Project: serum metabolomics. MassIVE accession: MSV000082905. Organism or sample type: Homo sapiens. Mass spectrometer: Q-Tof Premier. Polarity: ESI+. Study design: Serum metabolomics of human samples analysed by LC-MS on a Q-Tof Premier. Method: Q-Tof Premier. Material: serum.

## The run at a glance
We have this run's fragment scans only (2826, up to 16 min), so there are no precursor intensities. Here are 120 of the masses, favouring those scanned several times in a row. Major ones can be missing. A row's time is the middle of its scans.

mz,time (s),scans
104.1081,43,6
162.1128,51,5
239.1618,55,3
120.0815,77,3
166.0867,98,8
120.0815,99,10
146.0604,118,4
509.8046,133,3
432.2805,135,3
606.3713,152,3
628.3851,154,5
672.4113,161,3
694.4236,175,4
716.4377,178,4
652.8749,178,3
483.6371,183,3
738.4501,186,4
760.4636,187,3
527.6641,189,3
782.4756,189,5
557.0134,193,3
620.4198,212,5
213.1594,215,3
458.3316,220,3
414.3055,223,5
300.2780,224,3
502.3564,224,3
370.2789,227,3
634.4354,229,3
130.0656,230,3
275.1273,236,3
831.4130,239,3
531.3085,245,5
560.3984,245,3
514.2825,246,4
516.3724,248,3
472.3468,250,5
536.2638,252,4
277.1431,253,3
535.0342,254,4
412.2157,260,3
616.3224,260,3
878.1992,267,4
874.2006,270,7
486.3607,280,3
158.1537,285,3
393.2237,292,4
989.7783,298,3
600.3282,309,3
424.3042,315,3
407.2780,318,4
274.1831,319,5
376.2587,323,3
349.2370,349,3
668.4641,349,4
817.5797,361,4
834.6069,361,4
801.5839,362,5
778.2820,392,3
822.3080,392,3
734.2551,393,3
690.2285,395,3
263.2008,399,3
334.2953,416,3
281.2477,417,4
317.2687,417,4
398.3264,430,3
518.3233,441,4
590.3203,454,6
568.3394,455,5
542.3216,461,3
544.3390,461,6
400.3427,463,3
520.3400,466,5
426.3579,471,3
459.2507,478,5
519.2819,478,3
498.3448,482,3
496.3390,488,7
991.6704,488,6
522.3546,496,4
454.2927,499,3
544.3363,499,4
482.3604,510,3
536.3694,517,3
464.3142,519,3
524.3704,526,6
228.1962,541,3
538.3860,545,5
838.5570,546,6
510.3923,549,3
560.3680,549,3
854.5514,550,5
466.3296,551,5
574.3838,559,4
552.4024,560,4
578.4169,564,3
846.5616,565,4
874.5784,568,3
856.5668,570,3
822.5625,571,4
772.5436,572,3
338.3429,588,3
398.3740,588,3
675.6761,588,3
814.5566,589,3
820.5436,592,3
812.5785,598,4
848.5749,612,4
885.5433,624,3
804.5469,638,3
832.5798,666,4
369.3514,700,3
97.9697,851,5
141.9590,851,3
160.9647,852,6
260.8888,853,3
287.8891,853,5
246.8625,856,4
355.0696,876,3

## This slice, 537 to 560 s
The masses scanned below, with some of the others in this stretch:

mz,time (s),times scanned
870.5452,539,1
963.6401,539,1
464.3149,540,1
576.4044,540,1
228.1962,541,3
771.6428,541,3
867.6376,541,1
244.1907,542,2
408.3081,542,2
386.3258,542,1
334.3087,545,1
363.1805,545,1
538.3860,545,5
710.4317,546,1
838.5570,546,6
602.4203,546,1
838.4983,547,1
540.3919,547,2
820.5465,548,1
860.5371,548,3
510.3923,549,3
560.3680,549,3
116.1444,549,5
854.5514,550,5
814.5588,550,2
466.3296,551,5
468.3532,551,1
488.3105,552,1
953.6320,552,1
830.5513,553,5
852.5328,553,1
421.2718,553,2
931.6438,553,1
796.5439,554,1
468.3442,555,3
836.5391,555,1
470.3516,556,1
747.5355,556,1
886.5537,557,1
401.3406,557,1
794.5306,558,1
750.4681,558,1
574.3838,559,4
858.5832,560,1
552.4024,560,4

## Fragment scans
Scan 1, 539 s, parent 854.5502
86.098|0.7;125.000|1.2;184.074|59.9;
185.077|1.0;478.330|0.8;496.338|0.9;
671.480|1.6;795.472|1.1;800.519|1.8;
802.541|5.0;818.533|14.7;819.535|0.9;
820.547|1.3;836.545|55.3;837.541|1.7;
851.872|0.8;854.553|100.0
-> Ion formula probably C46H81NO11P+. Estimated probability 0.58.
Fragment ions:
184.074 C5H15NO4P+
818.533 C46H77NO9P+
836.545 C46H79NO10P+
854.553 C46H81NO11P+ precursor

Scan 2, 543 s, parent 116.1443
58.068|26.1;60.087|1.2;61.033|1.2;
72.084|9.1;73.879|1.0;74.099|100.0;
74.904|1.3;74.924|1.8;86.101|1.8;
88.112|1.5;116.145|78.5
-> Ion formula probably C7H18N+. Much of the strong signal is not assigned to this ion.

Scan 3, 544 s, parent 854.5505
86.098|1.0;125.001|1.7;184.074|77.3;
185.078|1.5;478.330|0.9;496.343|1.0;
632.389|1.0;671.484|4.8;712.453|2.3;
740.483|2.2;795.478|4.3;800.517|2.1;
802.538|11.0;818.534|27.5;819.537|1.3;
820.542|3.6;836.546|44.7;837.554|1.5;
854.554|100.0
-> Ion formula probably C46H81NO11P+. Estimated probability 0.58.
Fragment ions:
184.074 C5H15NO4P+
795.478 C43H72O11P+
818.534 C46H77NO9P+
836.546 C46H79NO10P+
854.554 C46H81NO11P+ precursor

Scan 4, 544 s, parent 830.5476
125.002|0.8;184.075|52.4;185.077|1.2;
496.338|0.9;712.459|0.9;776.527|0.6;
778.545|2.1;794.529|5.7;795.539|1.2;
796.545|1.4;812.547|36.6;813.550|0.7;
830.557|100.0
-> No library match. No confident formula. Precursor loses H2O to 812.547, 2 H2O to 794.529.

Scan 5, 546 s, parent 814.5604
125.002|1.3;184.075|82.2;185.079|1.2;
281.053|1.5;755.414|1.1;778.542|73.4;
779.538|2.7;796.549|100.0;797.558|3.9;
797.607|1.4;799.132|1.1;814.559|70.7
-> Ion formula probably C44H81NO10P+. Estimated probability 0.83.
Fragment ions:
778.542 C44H77NO8P+
796.549 C44H79NO9P+
814.559 C44H81NO10P+ precursor

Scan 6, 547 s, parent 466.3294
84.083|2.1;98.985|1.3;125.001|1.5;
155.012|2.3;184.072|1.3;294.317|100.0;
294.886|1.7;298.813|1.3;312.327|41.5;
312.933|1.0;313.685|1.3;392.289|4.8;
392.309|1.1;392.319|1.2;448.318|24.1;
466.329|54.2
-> Likely formula C23H48NO6P ([M+H]+, ion C23H49NO6P+). Estimated probability 0.98.
Fragment ions:
294.317 C20H40N+
312.327 C20H42NO+
448.318 C23H47NO5P+
466.329 C23H49NO6P+ precursor

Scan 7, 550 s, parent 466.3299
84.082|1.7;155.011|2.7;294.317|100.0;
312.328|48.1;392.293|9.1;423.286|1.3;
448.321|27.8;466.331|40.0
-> Likely formula C23H48NO6P ([M+H]+, ion C23H49NO6P+). Estimated probability 0.98. Likely class: Glycerophospholipids.
Fragment ions:
294.317 C20H40N+
312.328 C20H42NO+
392.293 C20H43NO4P+
448.321 C23H47NO5P+
466.331 C23H49NO6P+ precursor

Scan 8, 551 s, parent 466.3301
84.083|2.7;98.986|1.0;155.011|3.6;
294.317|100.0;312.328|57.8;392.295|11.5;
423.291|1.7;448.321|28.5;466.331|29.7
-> The ion is C23H49NO6P+. Estimated probability 1.00. Likely class: Glycerophospholipids.
Fragment ions:
294.317 C20H40N+
312.328 C20H42NO+
392.295 C20H43NO4P+
448.321 C23H47NO5P+
466.331 C23H49NO6P+ precursor

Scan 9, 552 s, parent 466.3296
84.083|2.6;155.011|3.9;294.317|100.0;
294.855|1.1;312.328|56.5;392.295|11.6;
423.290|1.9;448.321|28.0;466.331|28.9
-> The ion is C23H49NO6P+. Estimated probability 1.00.
Fragment ions:
294.317 C20H40N+
312.328 C20H42NO+
392.295 C20H43NO4P+
448.321 C23H47NO5P+
466.331 C23H49NO6P+ precursor

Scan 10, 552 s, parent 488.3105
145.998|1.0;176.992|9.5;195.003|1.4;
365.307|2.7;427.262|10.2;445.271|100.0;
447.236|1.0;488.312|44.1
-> Comes out with scan 6, and the two masses fit one molecule, C23H48NO6P, as [M+H]+ there and [M+Na]+ here. The ion is then C23H48NNaO6P+.
Fragment ions:
176.992 C3H7NaO5P+
427.262 C21H41NaO5P+
445.271 C21H43NaO6P+
488.312 C23H48NNaO6P+ precursor

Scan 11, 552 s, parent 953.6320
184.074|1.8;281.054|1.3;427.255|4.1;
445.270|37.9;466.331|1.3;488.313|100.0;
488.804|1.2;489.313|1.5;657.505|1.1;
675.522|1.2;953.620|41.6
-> Comes out with scan 6, and together they fit one molecule, C23H48NO6P, as [M+H]+ there and [2M+Na]+ here. Tentatively the lipid LPE O-18:1 (C23H48NO6P, [2M+Na]+). Another ion of the same compound would help confirm this. Estimated probability 0.67.

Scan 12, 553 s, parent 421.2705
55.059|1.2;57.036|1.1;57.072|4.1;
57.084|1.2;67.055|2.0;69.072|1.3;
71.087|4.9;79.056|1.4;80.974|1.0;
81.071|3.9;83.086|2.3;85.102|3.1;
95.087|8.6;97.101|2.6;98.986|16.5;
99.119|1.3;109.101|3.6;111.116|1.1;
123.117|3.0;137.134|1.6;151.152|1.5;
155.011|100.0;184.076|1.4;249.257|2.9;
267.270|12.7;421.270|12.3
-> Ion formula probably C21H42O6P+. Estimated probability 0.74.
Chance of each structure for C21H41O6P [M+H]+:
CPA(18:0/0:0), CCCCCCCCCCCCCCCCCC(=O)OCC1COP(=O)(O)O1, p=41%
something else, p=59%
Fragment ions:
95.087 C7H11+
98.986 H4O4P+
155.011 C3H8O5P+
267.270 C18H35O+
421.270 C21H42O6P+ precursor

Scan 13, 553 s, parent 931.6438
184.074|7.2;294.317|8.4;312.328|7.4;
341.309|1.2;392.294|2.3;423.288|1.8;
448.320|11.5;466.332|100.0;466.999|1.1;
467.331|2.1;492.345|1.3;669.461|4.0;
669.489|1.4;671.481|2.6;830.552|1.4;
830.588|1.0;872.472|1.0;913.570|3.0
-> Comes out with scan 11, and the two masses fit one molecule, C23H48NO6P, as [2M+Na]+ there and [2M+H]+ here. That would make the ion C46H97N2O12P2+.
Fragment ions:
184.074 C5H15NO4P+
294.317 C20H40N+
312.328 C20H42NO+

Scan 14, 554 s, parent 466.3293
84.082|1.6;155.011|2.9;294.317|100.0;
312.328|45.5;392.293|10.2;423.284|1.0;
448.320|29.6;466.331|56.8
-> Elutes with scan 11, and together they fit one molecule, C23H48NO6P, as [2M+Na]+ there and [M+H]+ here. The ion is then C23H49NO6P+.
Fragment ions:
294.317 C20H40N+
312.328 C20H42NO+
392.293 C20H43NO4P+
448.320 C23H47NO5P+
466.331 C23H49NO6P+ precursor

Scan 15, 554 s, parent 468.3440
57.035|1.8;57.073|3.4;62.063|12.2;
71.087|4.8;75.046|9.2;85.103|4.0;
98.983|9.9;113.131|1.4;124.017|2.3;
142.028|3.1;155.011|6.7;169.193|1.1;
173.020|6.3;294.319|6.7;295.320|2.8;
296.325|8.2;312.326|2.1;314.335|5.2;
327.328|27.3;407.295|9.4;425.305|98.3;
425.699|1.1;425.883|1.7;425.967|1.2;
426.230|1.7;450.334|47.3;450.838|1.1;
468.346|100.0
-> Probably LPE O-18:0, C23H50NO6P, as [M+H]+. Estimated probability 0.72.
Fragment ions:
75.046 C3H7O2+
85.103 C6H13+
98.983 H4O4P+
155.011 C3H8O5P+
173.020 C3H10O6P+
294.319 C20H40N+
327.328 C21H43O2+
407.295 C21H44O5P+
425.305 C21H46O6P+
450.334 C23H49NO5P+
468.346 C23H51NO6P+ precursor

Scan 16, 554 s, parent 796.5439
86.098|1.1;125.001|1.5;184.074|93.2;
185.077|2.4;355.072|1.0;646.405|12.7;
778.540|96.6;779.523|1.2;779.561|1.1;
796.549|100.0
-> Likely formula C44H78NO9P ([M+H]+, ion C44H79NO9P+). Estimated probability 0.75.
Fragment ions:
184.074 C5H15NO4P+
646.405 C33H61NO9P+
778.540 C44H77NO8P+
796.549 C44H79NO9P+ precursor

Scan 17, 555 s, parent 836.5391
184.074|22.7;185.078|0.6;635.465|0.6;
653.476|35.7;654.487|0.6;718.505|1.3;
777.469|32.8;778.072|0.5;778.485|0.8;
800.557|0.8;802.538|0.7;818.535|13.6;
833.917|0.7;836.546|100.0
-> Probably PC 36:4;O2, C44H80NO10P, as [M+Na]+. Another ion of the same compound would help confirm this. Estimated probability 0.78.
Fragment ions:
777.469 C41H71NaO10P+
818.535 C44H78NNaO9P+
836.546 C44H80NNaO10P+ precursor

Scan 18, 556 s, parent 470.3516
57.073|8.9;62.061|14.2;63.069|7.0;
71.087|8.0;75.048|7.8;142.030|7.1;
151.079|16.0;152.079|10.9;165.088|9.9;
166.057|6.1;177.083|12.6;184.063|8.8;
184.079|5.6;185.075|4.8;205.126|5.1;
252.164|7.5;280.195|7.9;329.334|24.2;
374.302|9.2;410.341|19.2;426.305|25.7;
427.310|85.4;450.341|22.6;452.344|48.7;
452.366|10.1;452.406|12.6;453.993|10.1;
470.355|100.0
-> Ion formula probably C23H51NO6P+. What was isolated is the M+2 isotope of that ion.

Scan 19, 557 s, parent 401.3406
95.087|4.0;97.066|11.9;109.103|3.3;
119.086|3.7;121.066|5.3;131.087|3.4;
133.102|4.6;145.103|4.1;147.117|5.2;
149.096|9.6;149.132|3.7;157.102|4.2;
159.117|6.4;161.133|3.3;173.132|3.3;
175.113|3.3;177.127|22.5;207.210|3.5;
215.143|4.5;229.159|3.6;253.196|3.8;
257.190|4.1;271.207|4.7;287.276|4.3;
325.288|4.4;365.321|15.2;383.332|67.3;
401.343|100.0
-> Tentatively 7-alpha-hydroxy-4-cholesten-3-one, CC(C)CCCC(C)C1CCC2C3C(O)CC4=CC(=O)CCC4(C)C3CCC12C (C27H44O2, [M+H]+). Estimated probability 0.50.
Chance of each structure for C27H44O2 [M+H]+:
7-alpha-hydroxy-4-cholesten-3-one, CC(C)CCCC(C)C1CCC2C3C(O)CC4=CC(=O)CCC4(C)C3CCC12C, p=50%
CC(C)CCCC(C)C1CC(O)C2C3CC=C4CC(=O)CCC4(C)C3CCC12C, p=7%
CC(C)CCCC(C)C1CCC2C3CCC4=CC(=O)CCC4(C)C3C(O)CC12C, p=5%
CC(C)CCCC(C)C1CCC2C3CC(O)C4=CC(=O)CCC4(C)C3CCC12C, p=5%
alfacalcidol, C=C1C(=CC=C2CCCC3(C)C2CCC3C(C)CCCC(C)C)CC(O)CC1O, p=4%
something else, p=29%
Fragment ions:
95.087 C7H11+
97.066 C6H9O+
109.103 C8H13+
119.086 C9H11+
121.066 C8H9O+
131.087 C10H11+
133.102 C10H13+
145.103 C11H13+
147.117 C11H15+
149.096 C10H13O+
149.132 C11H17+
157.102 C12H13+
159.117 C12H15+
161.133 C12H17+
173.132 C13H17+
175.113 C12H15O+
177.127 C12H17O+
215.143 C15H19O+
229.159 C16H21O+
257.190 C18H25O+
271.207 C19H27O+
287.276 C21H35+
325.288 C24H37+
365.321 C27H41+
383.332 C27H43O+
401.343 C27H45O2+ precursor

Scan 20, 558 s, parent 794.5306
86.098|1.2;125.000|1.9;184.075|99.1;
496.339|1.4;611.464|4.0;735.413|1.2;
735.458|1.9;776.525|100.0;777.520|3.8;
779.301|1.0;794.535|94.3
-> Probably PC 36:6;O, C44H76NO9P, as [M+H]+. Estimated probability 0.85.
Fragment ions:
184.075 C5H15NO4P+
776.525 C44H75NO8P+
794.535 C44H77NO9P+ precursor

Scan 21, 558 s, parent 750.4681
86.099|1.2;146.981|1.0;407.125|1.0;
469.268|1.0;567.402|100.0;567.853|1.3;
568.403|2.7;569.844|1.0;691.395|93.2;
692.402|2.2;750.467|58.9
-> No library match. Candidate ion formulas, none certain: C41H69NO9P+, score 0.11. Precursor loses C3H9N to 691.395.

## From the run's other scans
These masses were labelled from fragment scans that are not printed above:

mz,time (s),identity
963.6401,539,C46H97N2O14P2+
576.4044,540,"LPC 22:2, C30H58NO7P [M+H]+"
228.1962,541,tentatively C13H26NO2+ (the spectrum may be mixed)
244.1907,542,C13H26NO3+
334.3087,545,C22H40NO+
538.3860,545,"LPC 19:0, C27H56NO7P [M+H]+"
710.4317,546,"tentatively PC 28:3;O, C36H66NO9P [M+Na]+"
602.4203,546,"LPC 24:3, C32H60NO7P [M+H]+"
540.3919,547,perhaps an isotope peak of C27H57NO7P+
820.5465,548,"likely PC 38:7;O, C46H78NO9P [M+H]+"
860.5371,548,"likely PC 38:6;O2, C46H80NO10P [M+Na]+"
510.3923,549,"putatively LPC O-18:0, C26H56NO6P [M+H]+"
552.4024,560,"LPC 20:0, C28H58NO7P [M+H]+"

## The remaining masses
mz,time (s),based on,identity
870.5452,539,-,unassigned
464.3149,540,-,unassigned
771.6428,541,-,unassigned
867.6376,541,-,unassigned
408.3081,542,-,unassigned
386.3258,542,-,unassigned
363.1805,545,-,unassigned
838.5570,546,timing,probably [M+H]+ of the molecule that gives 860.5371 (likely PC 38:6;O2)
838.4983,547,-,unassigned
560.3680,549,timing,probably [M+Na]+ of the molecule that gives 538.3860 (LPC 19:0)
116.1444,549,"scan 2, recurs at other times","tentatively C7H18N+ (the spectrum may be mixed) (perhaps background, or a peak's tail)"
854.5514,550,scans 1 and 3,tentatively C46H81NO11P+
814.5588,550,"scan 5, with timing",probably [M+H]+ of the molecule that gives 836.5391 (likely PC 36:4;O2)
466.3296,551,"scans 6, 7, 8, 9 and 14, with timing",probably [M+H]+ of the molecule that gives 953.6320 (tentatively LPE O-18:1)
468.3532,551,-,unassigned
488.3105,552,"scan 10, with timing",probably [M+Na]+ of the molecule that gives 953.6320 (tentatively LPE O-18:1)
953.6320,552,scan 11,"tentatively LPE O-18:1, C23H48NO6P [2M+Na]+"
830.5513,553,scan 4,unassigned
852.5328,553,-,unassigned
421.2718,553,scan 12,tentatively C21H42O6P+
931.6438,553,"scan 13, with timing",probably [2M+H]+ of the molecule that gives 953.6320 (tentatively LPE O-18:1)
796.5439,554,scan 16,probably C44H78NO9P [M+H]+
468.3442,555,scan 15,"likely LPE O-18:0, C23H50NO6P [M+H]+"
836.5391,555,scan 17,"likely PC 36:4;O2, C44H80NO10P [M+Na]+"
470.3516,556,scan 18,perhaps an isotope peak of C23H51NO6P+
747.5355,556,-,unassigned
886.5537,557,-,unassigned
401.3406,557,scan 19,"tentatively 7-alpha-hydroxy-4-cholesten-3-one, C27H44O2 [M+H]+"
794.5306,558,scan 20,"likely PC 36:6;O, C44H76NO9P [M+H]+"
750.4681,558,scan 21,unassigned
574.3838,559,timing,probably [M+Na]+ of the molecule that gives 552.4024 (LPC 20:0)
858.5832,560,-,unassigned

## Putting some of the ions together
- At 545 s, 2 masses probably come from one molecule, LPC 19:0 (C27H56NO7P): 538.3860 [M+H]+ and 560.3680 [M+Na]+.
- At 548 s, 2 masses probably come from one molecule, likely PC 38:6;O2 (C46H80NO10P): 860.5371 [M+Na]+ and 838.5570 [M+H]+.
- At 552 s, 4 masses probably come from one molecule, tentatively LPE O-18:1 (C23H48NO6P): 953.6320 [2M+Na]+, 466.3296 [M+H]+, 488.3105 [M+Na]+ and 931.6438 [2M+H]+.
- At 555 s, 2 masses probably come from one molecule, likely PC 36:4;O2 (C44H80NO10P): 836.5391 [M+Na]+ and 814.5588 [M+H]+.
- At 560 s, 2 masses probably come from one molecule, LPC 20:0 (C28H58NO7P): 552.4024 [M+H]+ and 574.3838 [M+Na]+.